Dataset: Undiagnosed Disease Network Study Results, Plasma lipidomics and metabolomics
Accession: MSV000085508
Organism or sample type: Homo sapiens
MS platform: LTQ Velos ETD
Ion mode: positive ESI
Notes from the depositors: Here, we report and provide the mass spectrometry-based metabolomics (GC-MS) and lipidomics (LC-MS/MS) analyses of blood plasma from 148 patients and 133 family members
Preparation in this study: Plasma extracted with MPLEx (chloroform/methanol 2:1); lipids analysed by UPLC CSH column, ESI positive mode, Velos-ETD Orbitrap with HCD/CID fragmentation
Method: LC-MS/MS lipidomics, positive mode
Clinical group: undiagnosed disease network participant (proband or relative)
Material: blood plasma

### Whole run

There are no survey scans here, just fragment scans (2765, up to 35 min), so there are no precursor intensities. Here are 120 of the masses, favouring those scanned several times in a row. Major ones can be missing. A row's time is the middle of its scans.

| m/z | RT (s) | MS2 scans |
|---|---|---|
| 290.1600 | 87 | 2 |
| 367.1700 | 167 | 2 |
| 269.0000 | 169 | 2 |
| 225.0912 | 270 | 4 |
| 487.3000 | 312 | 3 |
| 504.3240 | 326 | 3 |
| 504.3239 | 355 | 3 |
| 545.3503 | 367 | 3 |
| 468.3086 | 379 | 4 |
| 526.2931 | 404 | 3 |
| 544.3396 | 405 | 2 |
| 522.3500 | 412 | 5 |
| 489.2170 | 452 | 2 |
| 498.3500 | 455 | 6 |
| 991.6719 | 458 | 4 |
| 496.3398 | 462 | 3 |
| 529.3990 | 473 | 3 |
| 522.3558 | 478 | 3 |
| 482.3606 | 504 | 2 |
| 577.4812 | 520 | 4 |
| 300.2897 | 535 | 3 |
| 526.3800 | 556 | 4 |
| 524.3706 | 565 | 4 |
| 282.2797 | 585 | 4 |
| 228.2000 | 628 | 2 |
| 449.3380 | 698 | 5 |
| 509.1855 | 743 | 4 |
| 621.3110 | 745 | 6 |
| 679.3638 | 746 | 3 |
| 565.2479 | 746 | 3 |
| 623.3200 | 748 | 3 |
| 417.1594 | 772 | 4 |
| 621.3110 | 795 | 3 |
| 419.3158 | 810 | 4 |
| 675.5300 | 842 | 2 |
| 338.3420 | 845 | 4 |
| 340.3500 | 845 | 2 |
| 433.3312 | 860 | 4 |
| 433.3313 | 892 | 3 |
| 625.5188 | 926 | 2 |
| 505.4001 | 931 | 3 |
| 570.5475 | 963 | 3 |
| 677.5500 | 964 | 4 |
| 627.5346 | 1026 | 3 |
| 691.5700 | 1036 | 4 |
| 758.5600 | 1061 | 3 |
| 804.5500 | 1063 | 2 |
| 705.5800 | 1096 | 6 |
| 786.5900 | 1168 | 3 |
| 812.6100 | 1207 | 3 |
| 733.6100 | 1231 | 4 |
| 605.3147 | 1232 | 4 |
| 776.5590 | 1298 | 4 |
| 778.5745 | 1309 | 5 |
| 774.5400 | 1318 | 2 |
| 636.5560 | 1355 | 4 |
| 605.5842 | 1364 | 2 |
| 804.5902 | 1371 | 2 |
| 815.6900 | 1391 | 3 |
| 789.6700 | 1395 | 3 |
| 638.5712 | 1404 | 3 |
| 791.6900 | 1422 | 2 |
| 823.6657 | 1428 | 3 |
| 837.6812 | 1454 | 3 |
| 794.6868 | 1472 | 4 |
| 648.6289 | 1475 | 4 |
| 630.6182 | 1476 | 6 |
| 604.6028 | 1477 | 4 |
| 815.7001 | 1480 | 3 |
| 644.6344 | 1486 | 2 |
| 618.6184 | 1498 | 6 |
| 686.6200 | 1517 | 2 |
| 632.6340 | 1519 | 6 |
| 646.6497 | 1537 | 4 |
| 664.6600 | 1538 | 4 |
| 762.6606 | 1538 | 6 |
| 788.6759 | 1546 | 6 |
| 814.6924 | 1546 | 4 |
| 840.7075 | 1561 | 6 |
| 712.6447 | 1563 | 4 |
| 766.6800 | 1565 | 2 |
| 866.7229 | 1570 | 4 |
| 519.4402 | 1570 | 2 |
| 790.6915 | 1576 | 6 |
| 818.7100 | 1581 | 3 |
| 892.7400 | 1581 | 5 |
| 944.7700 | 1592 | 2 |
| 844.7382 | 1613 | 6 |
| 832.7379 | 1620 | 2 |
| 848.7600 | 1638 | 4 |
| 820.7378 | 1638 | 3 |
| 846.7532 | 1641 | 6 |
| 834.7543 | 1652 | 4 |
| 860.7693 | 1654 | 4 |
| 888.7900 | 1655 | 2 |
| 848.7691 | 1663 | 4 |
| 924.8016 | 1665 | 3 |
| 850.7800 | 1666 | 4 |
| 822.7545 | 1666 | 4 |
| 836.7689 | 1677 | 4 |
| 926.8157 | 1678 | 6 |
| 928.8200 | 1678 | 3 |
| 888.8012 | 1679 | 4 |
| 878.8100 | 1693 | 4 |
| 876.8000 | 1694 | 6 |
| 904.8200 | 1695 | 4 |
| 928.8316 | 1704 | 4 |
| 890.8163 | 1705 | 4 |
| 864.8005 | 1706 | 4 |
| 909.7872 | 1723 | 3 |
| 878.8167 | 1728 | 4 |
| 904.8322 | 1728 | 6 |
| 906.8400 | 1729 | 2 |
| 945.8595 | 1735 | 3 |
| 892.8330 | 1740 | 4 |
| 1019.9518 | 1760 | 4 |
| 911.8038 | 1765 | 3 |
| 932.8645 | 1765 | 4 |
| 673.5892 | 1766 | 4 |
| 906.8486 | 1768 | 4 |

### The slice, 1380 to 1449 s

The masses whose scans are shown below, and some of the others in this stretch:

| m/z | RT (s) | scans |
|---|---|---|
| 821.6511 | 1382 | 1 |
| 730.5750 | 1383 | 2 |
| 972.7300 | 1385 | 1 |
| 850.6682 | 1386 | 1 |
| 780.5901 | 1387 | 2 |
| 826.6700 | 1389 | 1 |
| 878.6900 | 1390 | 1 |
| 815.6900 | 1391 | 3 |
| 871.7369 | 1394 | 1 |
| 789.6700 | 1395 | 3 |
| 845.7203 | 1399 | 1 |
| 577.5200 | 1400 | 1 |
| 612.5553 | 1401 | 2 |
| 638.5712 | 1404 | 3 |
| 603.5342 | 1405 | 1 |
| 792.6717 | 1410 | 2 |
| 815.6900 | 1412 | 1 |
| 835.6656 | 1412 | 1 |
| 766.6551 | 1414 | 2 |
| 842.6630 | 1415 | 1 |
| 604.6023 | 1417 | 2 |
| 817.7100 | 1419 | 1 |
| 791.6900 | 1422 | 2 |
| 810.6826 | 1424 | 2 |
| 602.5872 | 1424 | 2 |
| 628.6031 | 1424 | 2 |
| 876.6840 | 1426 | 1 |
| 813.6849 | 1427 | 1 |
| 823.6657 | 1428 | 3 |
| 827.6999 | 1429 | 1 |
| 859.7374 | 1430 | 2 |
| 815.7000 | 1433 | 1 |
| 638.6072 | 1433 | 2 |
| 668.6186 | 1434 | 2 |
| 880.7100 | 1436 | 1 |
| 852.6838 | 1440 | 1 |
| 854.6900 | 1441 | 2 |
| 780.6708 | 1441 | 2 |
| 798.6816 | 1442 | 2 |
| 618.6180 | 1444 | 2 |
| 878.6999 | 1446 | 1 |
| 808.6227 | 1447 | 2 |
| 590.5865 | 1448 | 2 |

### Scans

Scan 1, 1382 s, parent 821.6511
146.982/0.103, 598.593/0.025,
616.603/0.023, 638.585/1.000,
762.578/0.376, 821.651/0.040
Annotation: Ion C46H91N2NaO6P+, likely [M+Na]+ of C46H91N2O6P; structure open.
Peak formulas, by exact mass: 821.651 C46H91N2NaO6P+ (precursor) | 762.578 C43H82NNaO6P+ | 146.982 C2H5NaO4P+

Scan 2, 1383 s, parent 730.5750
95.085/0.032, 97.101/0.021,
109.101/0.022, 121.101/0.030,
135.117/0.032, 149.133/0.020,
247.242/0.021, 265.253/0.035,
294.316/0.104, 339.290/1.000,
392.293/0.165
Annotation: The ion is C41H81NO7P+. Likely class: Glycerophospholipids.
Peak formulas, by exact mass: 392.293 C20H43NO4P+ | 339.290 C21H39O3+ | 294.316 C20H40N+

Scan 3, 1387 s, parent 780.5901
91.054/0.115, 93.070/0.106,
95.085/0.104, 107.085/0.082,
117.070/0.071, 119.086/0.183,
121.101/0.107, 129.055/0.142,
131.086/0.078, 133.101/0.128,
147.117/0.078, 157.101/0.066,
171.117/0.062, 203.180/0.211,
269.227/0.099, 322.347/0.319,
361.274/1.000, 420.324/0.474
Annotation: The ion is C45H83NO7P+. Likely class: Glycerophospholipids.
Peak formulas, by exact mass: 420.324 C22H47NO4P+ | 361.274 C23H37O3+ | 322.347 C22H44N+ | 269.227 C20H29+ | 203.180 C15H23+ | 171.117 C13H15+ | 157.101 C12H13+ | 147.117 C11H15+ | 133.101 C10H13+ | 131.086 C10H11+ | 129.055 C6H9O3+ | 121.101 C9H13+ | 119.086 C9H11+ | 117.070 C9H9+ | 107.085 C8H11+ | 95.085 C7H11+ | 93.070 C7H9+ | 91.054 C7H7+

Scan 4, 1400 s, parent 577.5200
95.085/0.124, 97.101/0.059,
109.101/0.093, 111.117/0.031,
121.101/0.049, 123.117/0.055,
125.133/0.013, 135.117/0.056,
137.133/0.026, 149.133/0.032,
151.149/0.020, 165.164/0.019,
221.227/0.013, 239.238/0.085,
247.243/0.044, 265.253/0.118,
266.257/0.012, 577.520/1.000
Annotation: The ion is C37H69O4+. Likely class: Glycerolipids.
Peak formulas, by exact mass: 577.520 C37H69O4+ (precursor) | 265.253 C18H33O+ | 247.243 C18H31+ | 239.238 C16H31O+ | 221.227 C16H29+ | 165.164 C12H21+ | 151.149 C11H19+ | 149.133 C11H17+ | 137.133 C10H17+ | 135.117 C10H15+ | 125.133 C9H17+ | 123.117 C9H15+ | 121.101 C9H13+ | 111.117 C8H15+ | 109.101 C8H13+ | 97.101 C7H13+ | 95.085 C7H11+

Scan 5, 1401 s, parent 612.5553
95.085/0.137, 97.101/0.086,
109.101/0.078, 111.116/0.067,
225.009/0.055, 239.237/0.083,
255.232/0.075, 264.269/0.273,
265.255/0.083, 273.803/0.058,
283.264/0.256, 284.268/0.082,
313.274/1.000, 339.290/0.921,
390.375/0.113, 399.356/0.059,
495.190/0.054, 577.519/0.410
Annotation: The ion is C37H74NO5+. Likely class: Glycerolipids.
Peak formulas, by exact mass: 577.519 C37H69O4+ | 339.290 C21H39O3+ | 313.274 C19H37O3+ | 283.264 C18H35O2+ | 264.269 C18H34N+ | 255.232 C16H31O2+ | 239.237 C16H31O+ | 111.116 C8H15+ | 109.101 C8H13+ | 97.101 C7H13+ | 95.085 C7H11+

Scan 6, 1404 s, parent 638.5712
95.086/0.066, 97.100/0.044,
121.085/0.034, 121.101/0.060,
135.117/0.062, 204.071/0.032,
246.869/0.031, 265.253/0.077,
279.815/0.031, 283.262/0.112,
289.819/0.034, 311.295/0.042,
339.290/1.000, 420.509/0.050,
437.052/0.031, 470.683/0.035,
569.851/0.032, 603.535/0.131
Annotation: [M+NH4]+ of DG 18:1_18:1, C39H72O5 (rule-based lipid annotation).
Peak formulas, by exact mass: 603.535 C39H71O4+ | 339.290 C21H39O3+ | 311.295 C20H39O2+ | 265.253 C18H33O+ | 135.117 C10H15+ | 121.101 C9H13+ | 97.100 C7H13+ | 95.086 C7H11+

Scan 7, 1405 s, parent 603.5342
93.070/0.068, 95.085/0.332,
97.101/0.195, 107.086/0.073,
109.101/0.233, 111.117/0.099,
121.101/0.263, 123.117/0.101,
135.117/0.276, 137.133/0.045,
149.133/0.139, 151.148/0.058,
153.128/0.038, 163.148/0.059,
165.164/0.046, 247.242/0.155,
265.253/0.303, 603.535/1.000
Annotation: Ion C39H71O4+, likely [M+H-H2O]+ of C39H72O5; structure open. Likely class: Glycerolipids.
Peak formulas, by exact mass: 603.535 C39H71O4+ (precursor) | 265.253 C18H33O+ | 247.242 C18H31+ | 165.164 C12H21+ | 163.148 C12H19+ | 153.128 C10H17O+ | 151.148 C11H19+ | 149.133 C11H17+ | 137.133 C10H17+ | 135.117 C10H15+ | 123.117 C9H15+ | 121.101 C9H13+ | 111.117 C8H15+ | 109.101 C8H13+ | 107.086 C8H11+ | 97.101 C7H13+ | 95.085 C7H11+ | 93.070 C7H9+

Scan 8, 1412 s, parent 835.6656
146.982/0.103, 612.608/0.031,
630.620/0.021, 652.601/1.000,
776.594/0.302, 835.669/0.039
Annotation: [M+Na]+ of SM 42:2;O2, C47H93N2O6P.
Peak formulas, by exact mass: 835.669 C47H93N2NaO6P+ (precursor) | 776.594 C44H84NNaO6P+ | 146.982 C2H5NaO4P+

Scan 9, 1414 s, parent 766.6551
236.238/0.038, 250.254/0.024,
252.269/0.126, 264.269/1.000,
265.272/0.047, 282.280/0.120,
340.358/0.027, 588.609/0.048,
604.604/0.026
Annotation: Ion C46H88NO7+, likely [M+H-H2O]+ of C46H89NO8; structure open. Likely class: Sphingolipids.
Peak formulas, by exact mass: 588.609 C40H78NO+ | 282.280 C18H36NO+ | 264.269 C18H34N+ | 252.269 C17H34N+

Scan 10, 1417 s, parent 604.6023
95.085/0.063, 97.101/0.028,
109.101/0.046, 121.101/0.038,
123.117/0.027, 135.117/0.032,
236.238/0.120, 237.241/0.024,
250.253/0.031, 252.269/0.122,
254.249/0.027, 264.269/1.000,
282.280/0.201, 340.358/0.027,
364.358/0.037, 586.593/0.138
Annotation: Lipid: Cer 18:1;O2/22:0 (C40H79NO3, [M+H-H2O]+). Double-bond positions are not determined.
Peak formulas, by exact mass: 586.593 C40H76NO+ | 282.280 C18H36NO+ | 264.269 C18H34N+ | 252.269 C17H34N+ | 236.238 C16H30N+ | 109.101 C8H13+ | 95.085 C7H11+

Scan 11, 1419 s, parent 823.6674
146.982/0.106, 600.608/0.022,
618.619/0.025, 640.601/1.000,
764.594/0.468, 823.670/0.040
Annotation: Ion C46H93N2NaO6P+, likely [M+Na]+ of C46H93N2O6P; structure open. Likely class: Sphingolipids.
Peak formulas, by exact mass: 823.670 C46H93N2NaO6P+ (precursor) | 764.594 C43H84NNaO6P+ | 146.982 C2H5NaO4P+

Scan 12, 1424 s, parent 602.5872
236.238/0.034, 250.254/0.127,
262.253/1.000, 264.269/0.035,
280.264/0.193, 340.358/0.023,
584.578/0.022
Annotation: The ion is C40H76NO2+. Likely class: Fatty Acyls.
Peak formulas, by exact mass: 280.264 C18H34NO+ | 262.253 C18H32N+ | 250.254 C17H32N+

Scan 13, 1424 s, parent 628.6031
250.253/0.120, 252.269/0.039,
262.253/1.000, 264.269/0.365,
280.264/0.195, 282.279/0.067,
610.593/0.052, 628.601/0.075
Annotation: ceramide; Cer 42:3;O2; C42H79NO3; [M+H-H2O]+. Sum composition; the individual chains are not resolved.
Peak formulas, by exact mass: 628.601 C42H78NO2+ (precursor) | 610.593 C42H76NO+ | 282.279 C18H36NO+ | 280.264 C18H34NO+ | 264.269 C18H34N+ | 262.253 C18H32N+ | 250.253 C17H32N+

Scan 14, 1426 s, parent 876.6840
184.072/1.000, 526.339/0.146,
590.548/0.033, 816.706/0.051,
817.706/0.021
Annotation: Tentative composition C50H96NNaO7P+. Another ion of the same compound would help confirm this.

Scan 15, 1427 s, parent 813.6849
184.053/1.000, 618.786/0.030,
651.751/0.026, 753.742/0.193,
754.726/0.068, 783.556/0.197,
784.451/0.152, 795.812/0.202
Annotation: Probably SM 42:2;O2, C47H93N2O6P, as [M+H]+. This scan alone may not settle the call.

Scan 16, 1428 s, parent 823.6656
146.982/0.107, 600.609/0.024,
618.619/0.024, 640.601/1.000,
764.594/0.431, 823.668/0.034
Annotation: Ion C46H93N2NaO6P+, likely [M+Na]+ of C46H93N2O6P; structure open. Likely class: Sphingolipids.
Peak formulas, by exact mass: 823.668 C46H93N2NaO6P+ (precursor) | 764.594 C43H84NNaO6P+ | 146.982 C2H5NaO4P+

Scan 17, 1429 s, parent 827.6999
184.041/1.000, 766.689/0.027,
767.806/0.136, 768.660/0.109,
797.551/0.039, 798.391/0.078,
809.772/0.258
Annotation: Tentatively the lipid SM 43:2;O2 (C48H95N2O6P, [M+H]+). This scan alone may not settle the call.

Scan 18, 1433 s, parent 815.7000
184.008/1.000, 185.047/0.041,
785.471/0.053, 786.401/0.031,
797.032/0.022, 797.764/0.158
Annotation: Tentative composition C47H96N2O6P+.

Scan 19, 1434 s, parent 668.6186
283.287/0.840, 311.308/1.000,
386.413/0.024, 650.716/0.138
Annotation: The ion is C41H82NO5+. This scan alone may not settle the call.

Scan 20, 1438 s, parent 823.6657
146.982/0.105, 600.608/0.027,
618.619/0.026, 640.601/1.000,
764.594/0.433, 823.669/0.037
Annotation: Ion C46H93N2NaO6P+, likely [M+Na]+ of C46H93N2O6P; structure open. Likely class: Sphingolipids.
Peak formulas, by exact mass: 823.669 C46H93N2NaO6P+ (precursor) | 764.594 C43H84NNaO6P+ | 146.982 C2H5NaO4P+

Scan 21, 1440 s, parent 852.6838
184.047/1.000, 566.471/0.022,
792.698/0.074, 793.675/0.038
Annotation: Tentative composition C50H95NO7P+. This scan alone may not settle the call. Some main peaks are unassigned, so the spectrum may be mixed.

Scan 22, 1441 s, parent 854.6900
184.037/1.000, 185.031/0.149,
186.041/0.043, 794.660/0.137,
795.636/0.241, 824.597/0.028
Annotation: Tentatively the lipid PC O-42:4 (C50H94NO7P, [M+H]+). The selected precursor is its M+2 isotope peak.

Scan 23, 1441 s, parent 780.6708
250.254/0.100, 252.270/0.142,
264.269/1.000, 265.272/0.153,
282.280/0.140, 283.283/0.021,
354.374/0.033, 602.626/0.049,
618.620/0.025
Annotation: Ion C47H90NO7+, likely [M+H-H2O]+ of C47H91NO8; structure open.
Peak formulas, by exact mass: 602.626 C41H80NO+ | 282.280 C18H36NO+ | 264.269 C18H34N+ | 252.270 C17H34N+ | 250.254 C17H32N+

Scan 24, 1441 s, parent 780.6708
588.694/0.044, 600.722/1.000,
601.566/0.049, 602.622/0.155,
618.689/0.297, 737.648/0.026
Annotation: The ion is C47H90NO7+. This scan alone may not settle the call. Some main peaks are unassigned, so the spectrum may be mixed.

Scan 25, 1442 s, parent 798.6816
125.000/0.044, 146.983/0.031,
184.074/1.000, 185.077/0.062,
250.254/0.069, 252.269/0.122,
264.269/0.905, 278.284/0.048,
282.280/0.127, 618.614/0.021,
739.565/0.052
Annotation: The fragments point to hexosylceramide: HexCer 18:1;O2/23:0, C47H91NO8, [M+H]+.
Peak formulas, by exact mass: 282.280 C18H36NO+ | 278.284 C19H36N+ | 264.269 C18H34N+ | 252.269 C17H34N+ | 250.254 C17H32N+

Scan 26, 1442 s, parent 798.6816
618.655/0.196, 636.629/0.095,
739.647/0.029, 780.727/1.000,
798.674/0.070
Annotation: The ion is C47H92NO8+. This scan alone may not settle the call. Some main peaks are unassigned, so the spectrum may be mixed.

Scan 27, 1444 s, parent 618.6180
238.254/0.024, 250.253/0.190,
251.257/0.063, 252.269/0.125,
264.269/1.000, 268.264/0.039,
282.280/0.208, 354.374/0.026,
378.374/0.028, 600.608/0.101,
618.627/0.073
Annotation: Level 3: Cer 18:1;O2/23:0 | C41H81NO3 | [M+H-H2O]+. Double-bond positions are not determined.
Peak formulas, by exact mass: 600.608 C41H78NO+ | 282.280 C18H36NO+ | 264.269 C18H34N+ | 252.269 C17H34N+ | 250.253 C17H32N+

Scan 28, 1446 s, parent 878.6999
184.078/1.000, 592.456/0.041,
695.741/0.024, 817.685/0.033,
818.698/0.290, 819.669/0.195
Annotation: Tentative composition C52H97NO7P+. Some main peaks are unassigned, so the spectrum may be mixed.

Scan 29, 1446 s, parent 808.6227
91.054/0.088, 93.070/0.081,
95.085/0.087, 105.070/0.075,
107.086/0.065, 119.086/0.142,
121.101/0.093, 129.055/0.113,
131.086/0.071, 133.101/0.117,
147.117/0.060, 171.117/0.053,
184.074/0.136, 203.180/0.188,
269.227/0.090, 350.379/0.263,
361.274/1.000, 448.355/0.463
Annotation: The ion is C47H87NO7P+. Likely class: Glycerophospholipids.
Peak formulas, by exact mass: 448.355 C24H51NO4P+ | 361.274 C23H37O3+ | 350.379 C24H48N+ | 269.227 C20H29+ | 203.180 C15H23+ | 184.074 C5H15NO4P+ | 171.117 C13H15+ | 147.117 C11H15+ | 133.101 C10H13+ | 131.086 C10H11+ | 129.055 C6H9O3+ | 121.101 C9H13+ | 119.086 C9H11+ | 107.086 C8H11+ | 105.070 C8H9+ | 95.085 C7H11+ | 93.070 C7H9+ | 91.054 C7H7+

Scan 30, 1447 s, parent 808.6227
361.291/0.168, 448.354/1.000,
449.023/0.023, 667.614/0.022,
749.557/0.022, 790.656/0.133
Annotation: The ion is C47H87NO7P+. Likely class: Glycerophospholipids. This scan alone may not settle the call.
Peak formulas, by exact mass: 448.354 C24H51NO4P+ | 361.291 C27H37+

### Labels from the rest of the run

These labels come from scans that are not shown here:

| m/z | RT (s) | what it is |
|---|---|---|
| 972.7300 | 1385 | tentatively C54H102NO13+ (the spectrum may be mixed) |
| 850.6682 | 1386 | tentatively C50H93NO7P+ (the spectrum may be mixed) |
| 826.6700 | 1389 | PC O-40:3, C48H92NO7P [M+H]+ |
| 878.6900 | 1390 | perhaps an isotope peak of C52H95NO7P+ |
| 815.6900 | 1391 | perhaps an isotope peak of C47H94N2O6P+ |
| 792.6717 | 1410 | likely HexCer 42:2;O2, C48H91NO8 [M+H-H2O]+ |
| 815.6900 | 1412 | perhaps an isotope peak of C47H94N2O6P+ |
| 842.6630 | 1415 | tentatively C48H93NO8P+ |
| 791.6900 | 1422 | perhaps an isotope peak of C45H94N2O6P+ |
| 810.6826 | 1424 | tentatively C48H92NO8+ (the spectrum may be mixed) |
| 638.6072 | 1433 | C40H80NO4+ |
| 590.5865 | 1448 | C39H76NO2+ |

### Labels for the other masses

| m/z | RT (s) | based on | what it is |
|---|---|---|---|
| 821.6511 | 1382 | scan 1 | probably C46H91N2O6P [M+Na]+ |
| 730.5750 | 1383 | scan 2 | C41H81NO7P+ |
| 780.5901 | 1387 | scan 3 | C45H83NO7P+ |
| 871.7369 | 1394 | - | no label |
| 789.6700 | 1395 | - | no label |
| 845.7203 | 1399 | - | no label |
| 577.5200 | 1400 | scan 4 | C37H69O4+ |
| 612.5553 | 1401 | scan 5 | C37H74NO5+ |
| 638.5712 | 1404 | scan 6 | DG 18:1_18:1, C39H72O5 [M+NH4]+ |
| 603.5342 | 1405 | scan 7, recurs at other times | probably C39H72O5 [M+H-H2O]+ (perhaps background, or a peak's tail) |
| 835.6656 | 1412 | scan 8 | SM 42:2;O2, C47H93N2O6P [M+Na]+ |
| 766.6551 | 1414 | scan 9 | probably C46H89NO8 [M+H-H2O]+ |
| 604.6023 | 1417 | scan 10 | Cer 18:1;O2/22:0, C40H79NO3 [M+H-H2O]+ |
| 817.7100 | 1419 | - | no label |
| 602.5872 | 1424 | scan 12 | C40H76NO2+ |
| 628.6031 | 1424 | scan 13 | Cer 42:3;O2, C42H79NO3 [M+H-H2O]+ |
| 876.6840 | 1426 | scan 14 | tentatively C50H96NNaO7P+ |
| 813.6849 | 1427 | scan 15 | likely SM 42:2;O2, C47H93N2O6P [M+H]+ |
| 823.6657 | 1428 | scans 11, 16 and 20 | probably C46H93N2O6P [M+Na]+ |
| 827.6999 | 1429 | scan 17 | tentatively SM 43:2;O2, C48H95N2O6P [M+H]+ |
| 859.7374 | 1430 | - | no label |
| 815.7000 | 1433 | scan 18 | tentatively C47H96N2O6P+ |
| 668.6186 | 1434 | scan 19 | probably C41H82NO5+ |
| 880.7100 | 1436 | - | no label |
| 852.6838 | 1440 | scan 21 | tentatively C50H95NO7P+ (the spectrum may be mixed) |
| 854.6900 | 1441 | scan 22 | perhaps an isotope peak of C50H95NO7P+ |
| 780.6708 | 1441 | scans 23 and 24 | probably C47H91NO8 [M+H-H2O]+ |
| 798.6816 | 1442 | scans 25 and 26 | HexCer 18:1;O2/23:0, C47H91NO8 [M+H]+ |
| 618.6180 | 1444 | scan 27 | Cer 18:1;O2/23:0, C41H81NO3 [M+H-H2O]+ |
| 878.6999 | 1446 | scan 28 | tentatively C52H97NO7P+ (the spectrum may be mixed) |
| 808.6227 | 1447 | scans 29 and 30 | C47H87NO7P+ |